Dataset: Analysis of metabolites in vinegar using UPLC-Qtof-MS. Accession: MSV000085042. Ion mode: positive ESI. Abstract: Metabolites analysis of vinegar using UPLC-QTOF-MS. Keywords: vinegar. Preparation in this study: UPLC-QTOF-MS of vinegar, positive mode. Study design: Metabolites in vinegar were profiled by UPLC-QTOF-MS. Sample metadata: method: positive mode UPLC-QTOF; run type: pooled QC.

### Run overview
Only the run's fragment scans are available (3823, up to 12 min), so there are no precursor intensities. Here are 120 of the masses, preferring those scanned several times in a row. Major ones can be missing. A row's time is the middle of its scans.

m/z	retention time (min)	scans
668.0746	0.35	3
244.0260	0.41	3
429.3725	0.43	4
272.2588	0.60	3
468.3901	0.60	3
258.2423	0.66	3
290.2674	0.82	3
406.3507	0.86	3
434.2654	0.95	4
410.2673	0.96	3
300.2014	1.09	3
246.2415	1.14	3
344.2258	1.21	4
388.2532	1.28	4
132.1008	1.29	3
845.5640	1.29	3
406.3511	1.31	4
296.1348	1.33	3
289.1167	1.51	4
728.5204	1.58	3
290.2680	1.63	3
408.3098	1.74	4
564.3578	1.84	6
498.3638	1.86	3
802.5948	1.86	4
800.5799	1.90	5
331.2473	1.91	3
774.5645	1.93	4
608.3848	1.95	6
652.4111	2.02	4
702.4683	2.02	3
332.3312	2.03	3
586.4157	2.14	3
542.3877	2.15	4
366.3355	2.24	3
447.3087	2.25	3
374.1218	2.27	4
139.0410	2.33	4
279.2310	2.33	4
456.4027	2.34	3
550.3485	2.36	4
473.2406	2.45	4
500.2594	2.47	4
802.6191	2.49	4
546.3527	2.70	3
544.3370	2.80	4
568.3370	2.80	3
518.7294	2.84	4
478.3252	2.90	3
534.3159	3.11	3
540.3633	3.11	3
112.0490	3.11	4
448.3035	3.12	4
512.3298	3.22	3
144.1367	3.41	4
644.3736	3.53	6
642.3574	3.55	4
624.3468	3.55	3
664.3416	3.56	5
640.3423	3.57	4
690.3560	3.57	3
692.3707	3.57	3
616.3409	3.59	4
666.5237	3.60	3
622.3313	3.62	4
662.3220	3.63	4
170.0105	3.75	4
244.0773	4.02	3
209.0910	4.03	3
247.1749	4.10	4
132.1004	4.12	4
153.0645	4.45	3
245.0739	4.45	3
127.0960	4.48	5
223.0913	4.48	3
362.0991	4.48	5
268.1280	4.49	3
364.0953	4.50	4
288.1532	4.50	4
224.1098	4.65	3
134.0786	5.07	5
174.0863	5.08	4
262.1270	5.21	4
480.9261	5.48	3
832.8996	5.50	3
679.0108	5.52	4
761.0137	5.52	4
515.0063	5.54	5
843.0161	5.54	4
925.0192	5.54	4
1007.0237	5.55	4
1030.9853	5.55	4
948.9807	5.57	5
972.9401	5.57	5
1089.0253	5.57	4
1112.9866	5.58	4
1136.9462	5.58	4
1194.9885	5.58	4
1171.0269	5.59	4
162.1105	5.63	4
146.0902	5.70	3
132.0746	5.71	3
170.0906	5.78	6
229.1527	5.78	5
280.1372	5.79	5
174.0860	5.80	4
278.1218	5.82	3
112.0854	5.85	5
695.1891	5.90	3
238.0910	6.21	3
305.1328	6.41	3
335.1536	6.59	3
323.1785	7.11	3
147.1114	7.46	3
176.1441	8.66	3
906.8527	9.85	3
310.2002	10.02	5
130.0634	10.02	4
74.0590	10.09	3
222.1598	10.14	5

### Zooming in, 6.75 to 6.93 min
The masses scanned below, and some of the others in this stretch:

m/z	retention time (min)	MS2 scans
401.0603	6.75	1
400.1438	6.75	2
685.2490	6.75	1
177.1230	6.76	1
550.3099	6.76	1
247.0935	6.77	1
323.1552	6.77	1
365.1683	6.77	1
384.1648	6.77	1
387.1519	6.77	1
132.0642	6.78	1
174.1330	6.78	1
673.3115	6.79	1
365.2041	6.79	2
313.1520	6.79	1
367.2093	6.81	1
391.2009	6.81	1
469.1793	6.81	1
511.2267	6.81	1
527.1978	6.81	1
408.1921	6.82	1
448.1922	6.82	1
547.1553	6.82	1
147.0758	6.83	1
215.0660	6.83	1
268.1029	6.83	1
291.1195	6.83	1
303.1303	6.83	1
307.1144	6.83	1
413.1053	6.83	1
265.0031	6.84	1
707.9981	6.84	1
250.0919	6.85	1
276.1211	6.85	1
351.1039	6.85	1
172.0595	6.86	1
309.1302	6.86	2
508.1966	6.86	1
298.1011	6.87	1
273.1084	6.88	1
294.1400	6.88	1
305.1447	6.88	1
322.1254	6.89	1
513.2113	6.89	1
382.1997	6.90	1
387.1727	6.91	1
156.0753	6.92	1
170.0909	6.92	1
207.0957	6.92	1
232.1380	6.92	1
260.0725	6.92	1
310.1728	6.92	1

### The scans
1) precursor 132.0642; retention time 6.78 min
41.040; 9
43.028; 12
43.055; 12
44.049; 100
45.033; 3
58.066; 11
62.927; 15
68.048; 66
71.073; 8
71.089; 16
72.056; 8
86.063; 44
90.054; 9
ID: Tentatively N-acetylalanine, CC(=O)NC(C)C(=O)O or a related isomer (C5H9NO3, [M+H]+). Class: Carboxylic acids and derivatives.
Fragment ions:
  41.040 C3H5+
  43.055 C3H7+
  44.049 C2H6N+
  58.066 C3H8N+
  68.048 C4H6N+
  90.054 C3H8NO2+
Chance of each structure for C5H9NO3 [M+H]+:
  0.29 N-acetylalanine, CC(=O)NC(C)C(=O)O
  0.71 other

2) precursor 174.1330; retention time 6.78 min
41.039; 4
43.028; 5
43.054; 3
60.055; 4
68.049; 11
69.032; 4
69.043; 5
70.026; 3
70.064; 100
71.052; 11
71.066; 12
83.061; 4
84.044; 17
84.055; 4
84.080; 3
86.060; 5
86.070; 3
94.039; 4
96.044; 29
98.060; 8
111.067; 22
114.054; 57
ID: Low-mass fragments fit 69.043 C3H5N2+. Ranked ion formulas (unconfirmed): C6H16N5O+ 0.14.

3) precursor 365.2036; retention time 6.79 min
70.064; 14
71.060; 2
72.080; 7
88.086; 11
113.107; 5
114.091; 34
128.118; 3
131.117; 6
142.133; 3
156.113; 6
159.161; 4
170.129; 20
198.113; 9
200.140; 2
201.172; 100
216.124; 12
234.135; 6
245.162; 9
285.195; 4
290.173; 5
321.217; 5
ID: Low-mass fragments fit 113.107 C6H13N2+, 88.086 C3H10N3+, 72.080 C4H10N+, 70.064 C4H8N+. Ranked ion formulas (unconfirmed): C19H29N2O5+ 0.12.

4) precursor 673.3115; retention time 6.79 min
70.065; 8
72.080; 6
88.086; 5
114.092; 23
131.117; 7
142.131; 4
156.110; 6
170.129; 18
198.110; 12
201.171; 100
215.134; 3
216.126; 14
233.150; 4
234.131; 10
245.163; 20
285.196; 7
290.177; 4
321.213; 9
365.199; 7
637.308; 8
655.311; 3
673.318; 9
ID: Low-mass fragments fit 72.080 C4H10N+, 70.065 C4H8N+.

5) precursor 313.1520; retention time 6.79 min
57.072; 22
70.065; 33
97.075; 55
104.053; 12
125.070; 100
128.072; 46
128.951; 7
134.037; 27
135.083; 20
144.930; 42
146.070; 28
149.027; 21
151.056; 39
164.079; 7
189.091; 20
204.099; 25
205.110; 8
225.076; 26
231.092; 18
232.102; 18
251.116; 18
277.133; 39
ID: Mass differences fit 2 H2O to 277.133. Low-mass fragments fit 70.065 C4H8N+.

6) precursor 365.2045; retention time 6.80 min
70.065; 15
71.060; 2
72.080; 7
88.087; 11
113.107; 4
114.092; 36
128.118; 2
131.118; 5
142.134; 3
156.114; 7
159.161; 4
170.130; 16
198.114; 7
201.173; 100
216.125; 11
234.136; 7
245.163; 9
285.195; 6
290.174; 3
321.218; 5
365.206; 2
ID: Low-mass fragments fit 88.087 C3H10N3+, 72.080 C4H10N+, 70.065 C4H8N+. Ranked ion formulas (unconfirmed): C19H29N2O5+ 0.13.

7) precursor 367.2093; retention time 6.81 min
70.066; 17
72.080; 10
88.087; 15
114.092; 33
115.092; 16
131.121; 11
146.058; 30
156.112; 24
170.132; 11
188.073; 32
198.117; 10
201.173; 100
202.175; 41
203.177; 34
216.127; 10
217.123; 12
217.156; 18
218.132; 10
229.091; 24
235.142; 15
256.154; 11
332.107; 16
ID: Low-mass fragments fit 88.087 C3H10N3+, 72.080 C4H10N+, 70.066 C4H8N+.

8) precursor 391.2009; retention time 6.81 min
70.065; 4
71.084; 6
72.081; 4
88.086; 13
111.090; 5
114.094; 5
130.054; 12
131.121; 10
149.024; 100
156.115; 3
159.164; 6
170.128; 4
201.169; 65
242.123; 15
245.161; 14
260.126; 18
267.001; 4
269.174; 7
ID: Low-mass fragments fit 88.086 C3H10N3+, 71.084 C5H11+. Ranked ion formulas (unconfirmed): C21H28FN2O4+ 0.09.

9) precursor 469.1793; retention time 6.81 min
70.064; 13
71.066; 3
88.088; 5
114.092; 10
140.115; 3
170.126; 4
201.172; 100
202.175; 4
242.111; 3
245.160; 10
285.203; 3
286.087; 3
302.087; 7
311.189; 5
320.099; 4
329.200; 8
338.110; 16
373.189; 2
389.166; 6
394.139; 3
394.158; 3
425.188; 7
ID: Low-mass fragments fit 88.088 C3H10N3+, 70.064 C4H8N+.

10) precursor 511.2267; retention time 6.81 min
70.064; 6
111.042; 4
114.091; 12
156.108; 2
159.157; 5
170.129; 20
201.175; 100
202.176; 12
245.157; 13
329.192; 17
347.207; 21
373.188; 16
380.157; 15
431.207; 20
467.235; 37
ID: Mass differences fit CO2 to 467.235. Low-mass fragments fit 70.064 C4H8N+.

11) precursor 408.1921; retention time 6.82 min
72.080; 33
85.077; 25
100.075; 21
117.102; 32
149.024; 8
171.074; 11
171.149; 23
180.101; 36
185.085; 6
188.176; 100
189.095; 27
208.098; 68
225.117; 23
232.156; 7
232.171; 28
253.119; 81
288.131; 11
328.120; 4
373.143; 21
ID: Low-mass fragments fit 117.102 C5H13N2O+, 85.077 C4H9N2+, 72.080 C4H10N+. Ranked ion formulas (unconfirmed): C20H30N3O4S+ 0.14.

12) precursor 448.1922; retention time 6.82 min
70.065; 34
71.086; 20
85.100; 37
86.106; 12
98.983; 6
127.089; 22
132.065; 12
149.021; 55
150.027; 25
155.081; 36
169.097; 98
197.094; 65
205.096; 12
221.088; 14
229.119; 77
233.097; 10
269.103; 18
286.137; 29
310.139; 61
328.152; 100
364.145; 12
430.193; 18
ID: Low-mass fragments fit 85.100 C6H13+, 71.086 C5H11+, 70.065 C4H8N+.

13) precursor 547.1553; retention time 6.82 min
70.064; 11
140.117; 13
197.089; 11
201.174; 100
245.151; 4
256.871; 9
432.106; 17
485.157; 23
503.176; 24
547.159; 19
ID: Low-mass fragments fit 70.064 C4H8N+. Ranked ion formulas (unconfirmed): C17H33N4O12P2+ 0.11.

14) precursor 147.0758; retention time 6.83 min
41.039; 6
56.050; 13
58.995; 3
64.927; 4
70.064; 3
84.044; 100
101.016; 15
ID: Neutral formula C5H10N2O3 ([M+H]+); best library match Glutamine, SMILES C(CC(N)C(=O)O)C(=N)O. Ambiguous: Isoglutamine (N=C(O)C(N)CCC(=O)O) fits too. Belongs to Carboxylic acids and derivatives.
Fragment ions:
  41.039 C3H5+
  56.050 C3H6N+
  84.044 C4H6NO+

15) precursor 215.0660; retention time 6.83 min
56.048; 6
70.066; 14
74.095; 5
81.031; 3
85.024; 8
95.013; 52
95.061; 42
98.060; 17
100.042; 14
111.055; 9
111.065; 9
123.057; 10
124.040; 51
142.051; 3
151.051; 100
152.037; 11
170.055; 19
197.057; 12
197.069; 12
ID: Best ion formula, uncertain: C8H11N2O5+.
Fragment ions:
  56.048 C3H6N+
  70.066 C4H8N+
  95.013 C5H3O2+
  95.061 C5H7N2+
  98.060 C5H8NO+
  111.055 C5H7N2O+
  124.040 C6H6NO2+
  151.051 C7H7N2O2+
Chance of each structure for C8H10N2O5 [M+H]+:
  0.07 Cc1onc(C(=O)O)c1CC(N)C(=O)O
  0.05 Gostatin, NC1CNC(C(=O)O)=C(CC(=O)O)C1=O
  0.88 other

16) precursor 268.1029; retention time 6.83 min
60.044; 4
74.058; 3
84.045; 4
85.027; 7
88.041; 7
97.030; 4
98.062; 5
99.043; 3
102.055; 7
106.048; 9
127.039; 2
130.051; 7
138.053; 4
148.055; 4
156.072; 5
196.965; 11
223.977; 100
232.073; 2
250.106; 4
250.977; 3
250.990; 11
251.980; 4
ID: Low-mass fragments fit 106.048 C3H8NO3+, 102.055 C4H8NO2+.

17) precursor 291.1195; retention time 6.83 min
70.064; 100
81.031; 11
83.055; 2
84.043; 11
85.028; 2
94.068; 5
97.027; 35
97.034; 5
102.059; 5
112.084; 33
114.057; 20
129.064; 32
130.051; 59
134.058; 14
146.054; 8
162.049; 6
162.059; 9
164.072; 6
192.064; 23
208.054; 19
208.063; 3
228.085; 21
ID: Best ion formula, uncertain: C11H19N2O7+. This ion alone may not settle the call.
Fragment ions:
  70.064 C4H8N+
  84.043 C4H6NO+
  97.027 C5H5O2+
  129.064 C5H9N2O2+
  130.051 C5H8NO3+
  134.058 C8H8NO+
  192.064 C10H10NO3+
  228.085 C10H14NO5+

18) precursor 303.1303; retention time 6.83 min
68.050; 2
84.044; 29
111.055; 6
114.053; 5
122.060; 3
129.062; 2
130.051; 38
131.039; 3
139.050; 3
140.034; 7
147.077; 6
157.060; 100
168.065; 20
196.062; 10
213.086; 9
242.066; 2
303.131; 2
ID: Low-mass fragments fit 111.055 C5H7N2O+, 84.044 C4H6NO+. Ranked ion formulas (unconfirmed): C16H19N2O4+ 0.33.

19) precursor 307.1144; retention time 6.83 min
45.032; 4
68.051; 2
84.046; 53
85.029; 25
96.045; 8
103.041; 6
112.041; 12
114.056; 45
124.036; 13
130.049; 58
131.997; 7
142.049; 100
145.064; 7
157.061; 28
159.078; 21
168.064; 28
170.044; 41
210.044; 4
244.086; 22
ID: Low-mass fragments fit 114.056 C5H8NO2+, 85.029 C4H5O2+.

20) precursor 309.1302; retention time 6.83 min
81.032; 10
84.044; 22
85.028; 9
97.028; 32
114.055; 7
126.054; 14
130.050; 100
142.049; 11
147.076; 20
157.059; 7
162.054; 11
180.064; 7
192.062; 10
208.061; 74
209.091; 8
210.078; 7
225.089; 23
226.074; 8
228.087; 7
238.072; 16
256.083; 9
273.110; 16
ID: Tentatively NC(=O)CCC(NCC(=O)C(O)C(O)C(O)CO)C(=O)O or a related isomer (C11H20N2O8, [M+H]+). Class: Carboxylic acids and derivatives.
Fragment ions:
  81.032 C5H5O+
  84.044 C4H6NO+
  85.028 C4H5O2+
  97.028 C5H5O2+
  114.055 C5H8NO2+
  126.054 C6H8NO2+
  130.050 C5H8NO3+
  142.049 C6H8NO3+
  147.076 C5H11N2O3+
  157.059 C6H9N2O3+
  162.054 C9H8NO2+
  180.064 C9H10NO3+
  208.061 C10H10NO4+
  209.091 C10H13N2O3+
  228.087 C10H14NO5+
  238.072 C11H12NO5+
  256.083 C11H14NO6+
Chance of each structure for C11H20N2O8 [M+H]+:
  0.35 NC(=O)CCC(NCC(=O)C(O)C(O)C(O)CO)C(=O)O
  0.03 NC(=O)CCC(NC(C=O)C(O)C(O)C(O)CO)C(=O)O (in silico)
  0.62 other

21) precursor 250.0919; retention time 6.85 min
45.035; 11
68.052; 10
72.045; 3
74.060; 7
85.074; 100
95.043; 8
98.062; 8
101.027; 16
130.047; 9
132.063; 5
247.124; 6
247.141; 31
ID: Low-mass fragments fit 85.074 C4H9N2+, 74.060 C3H8NO+, 45.035 C2H5O+.

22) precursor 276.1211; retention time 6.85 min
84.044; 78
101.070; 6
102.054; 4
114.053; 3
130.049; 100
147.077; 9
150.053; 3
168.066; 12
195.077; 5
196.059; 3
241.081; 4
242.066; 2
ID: The ion is C10H18N3O6+. Class: Carboxylic acids and derivatives.
Fragment ions:
  84.044 C4H6NO+
  101.070 C4H9N2O+
  102.054 C4H8NO2+
  130.049 C5H8NO3+
  147.077 C5H11N2O3+
  168.066 C8H10NO3+
  195.077 C9H11N2O3+
  241.081 C10H13N2O5+

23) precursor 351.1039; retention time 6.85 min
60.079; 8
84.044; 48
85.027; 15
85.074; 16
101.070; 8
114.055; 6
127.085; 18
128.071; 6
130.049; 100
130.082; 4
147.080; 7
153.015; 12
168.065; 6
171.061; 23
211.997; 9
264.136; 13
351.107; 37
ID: Low-mass fragments fit 114.055 C5H8NO2+, 101.070 C4H9N2O+, 85.074 C4H9N2+, 60.079 C3H10N+.

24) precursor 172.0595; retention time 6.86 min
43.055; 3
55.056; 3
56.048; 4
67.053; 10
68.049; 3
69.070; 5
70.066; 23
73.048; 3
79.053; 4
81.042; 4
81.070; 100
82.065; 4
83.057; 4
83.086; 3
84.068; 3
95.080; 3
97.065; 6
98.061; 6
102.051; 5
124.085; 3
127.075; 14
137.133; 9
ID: Best ion formula, uncertain: C7H10NO4+.
Fragment ions:
  56.048 C3H6N+
  67.053 C5H7+
  69.070 C5H9+
  70.066 C4H8N+
  81.070 C6H9+
  97.065 C6H9O+
  98.061 C5H8NO+

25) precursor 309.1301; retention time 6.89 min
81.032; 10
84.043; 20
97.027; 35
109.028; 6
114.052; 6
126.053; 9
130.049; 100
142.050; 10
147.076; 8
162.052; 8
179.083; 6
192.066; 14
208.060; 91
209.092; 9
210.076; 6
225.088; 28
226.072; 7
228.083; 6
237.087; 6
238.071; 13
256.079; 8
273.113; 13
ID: Tentatively NC(=O)CCC(NCC(=O)C(O)C(O)C(O)CO)C(=O)O or a related isomer (C11H20N2O8, [M+H]+). Class: Carboxylic acids and derivatives.
Fragment ions:
  81.032 C5H5O+
  84.043 C4H6NO+
  97.027 C5H5O2+
  109.028 C6H5O2+
  126.053 C6H8NO2+
  130.049 C5H8NO3+
  142.050 C6H8NO3+
  147.076 C5H11N2O3+
  162.052 C9H8NO2+
  192.066 C10H10NO3+
  208.060 C10H10NO4+
  209.092 C10H13N2O3+
  210.076 C10H12NO4+
  225.088 C10H13N2O4+
  226.072 C10H12NO5+
  228.083 C10H14NO5+
  237.087 C11H13N2O4+
  238.071 C11H12NO5+
  256.079 C11H14NO6+
Chance of each structure for C11H20N2O8 [M+H]+:
  0.35 NC(=O)CCC(NCC(=O)C(O)C(O)C(O)CO)C(=O)O
  0.03 NC(=O)CCC(NC(C=O)C(O)C(O)C(O)CO)C(=O)O (in silico)
  0.62 other

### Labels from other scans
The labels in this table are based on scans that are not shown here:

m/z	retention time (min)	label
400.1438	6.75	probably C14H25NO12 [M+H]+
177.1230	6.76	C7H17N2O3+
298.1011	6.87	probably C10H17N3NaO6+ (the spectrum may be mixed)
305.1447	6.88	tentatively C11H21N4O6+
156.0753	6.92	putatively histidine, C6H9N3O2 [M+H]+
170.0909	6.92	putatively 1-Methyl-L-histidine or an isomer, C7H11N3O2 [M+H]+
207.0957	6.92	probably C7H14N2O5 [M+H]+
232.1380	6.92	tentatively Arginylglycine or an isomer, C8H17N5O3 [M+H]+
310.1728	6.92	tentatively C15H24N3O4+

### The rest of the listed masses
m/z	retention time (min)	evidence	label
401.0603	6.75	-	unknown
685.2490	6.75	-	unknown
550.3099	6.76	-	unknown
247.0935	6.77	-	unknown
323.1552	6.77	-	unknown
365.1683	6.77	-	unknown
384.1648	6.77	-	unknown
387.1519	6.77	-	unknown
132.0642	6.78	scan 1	tentatively N-acetylalanine or an isomer, C5H9NO3 [M+H]+
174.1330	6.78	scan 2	unknown
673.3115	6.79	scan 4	unknown
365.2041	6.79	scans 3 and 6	unknown
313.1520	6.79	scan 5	unknown
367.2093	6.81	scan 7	unknown
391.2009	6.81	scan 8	unknown
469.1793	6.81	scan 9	unknown
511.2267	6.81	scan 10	unknown
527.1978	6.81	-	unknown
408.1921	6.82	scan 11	unknown
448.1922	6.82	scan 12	unknown
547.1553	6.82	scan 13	unknown
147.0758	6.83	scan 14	putatively Glutamine or an isomer, C5H10N2O3 [M+H]+
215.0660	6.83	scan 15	tentatively C8H11N2O5+
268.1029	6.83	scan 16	unknown
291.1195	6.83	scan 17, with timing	probably [M+H-H2O]+ of the molecule that gives 309.1302 (tentatively NC(=O)CCC(NCC(=O)C(O)C(O)C(O)CO)C(=O)O or an isomer)
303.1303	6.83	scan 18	unknown
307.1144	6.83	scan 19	unknown
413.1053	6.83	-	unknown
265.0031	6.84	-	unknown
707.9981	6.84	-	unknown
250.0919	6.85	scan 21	unknown
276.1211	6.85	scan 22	C10H18N3O6+
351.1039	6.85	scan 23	unknown
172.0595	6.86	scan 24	tentatively C7H10NO4+
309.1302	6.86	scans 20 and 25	tentatively NC(=O)CCC(NCC(=O)C(O)C(O)C(O)CO)C(=O)O or an isomer, C11H20N2O8 [M+H]+
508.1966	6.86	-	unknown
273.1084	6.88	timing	probably [M+H-2H2O]+ of the molecule that gives 309.1302 (tentatively NC(=O)CCC(NCC(=O)C(O)C(O)C(O)CO)C(=O)O or an isomer)
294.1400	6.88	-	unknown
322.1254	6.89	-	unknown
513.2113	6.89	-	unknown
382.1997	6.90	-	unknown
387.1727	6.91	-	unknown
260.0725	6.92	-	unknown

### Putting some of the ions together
- At 6.86 min, 3 masses probably come from one molecule, tentatively NC(=O)CCC(NCC(=O)C(O)C(O)C(O)CO)C(=O)O or an isomer (C11H20N2O8): 309.1302 [M+H]+, 291.1195 [M+H-H2O]+ and 273.1084 [M+H-2H2O]+.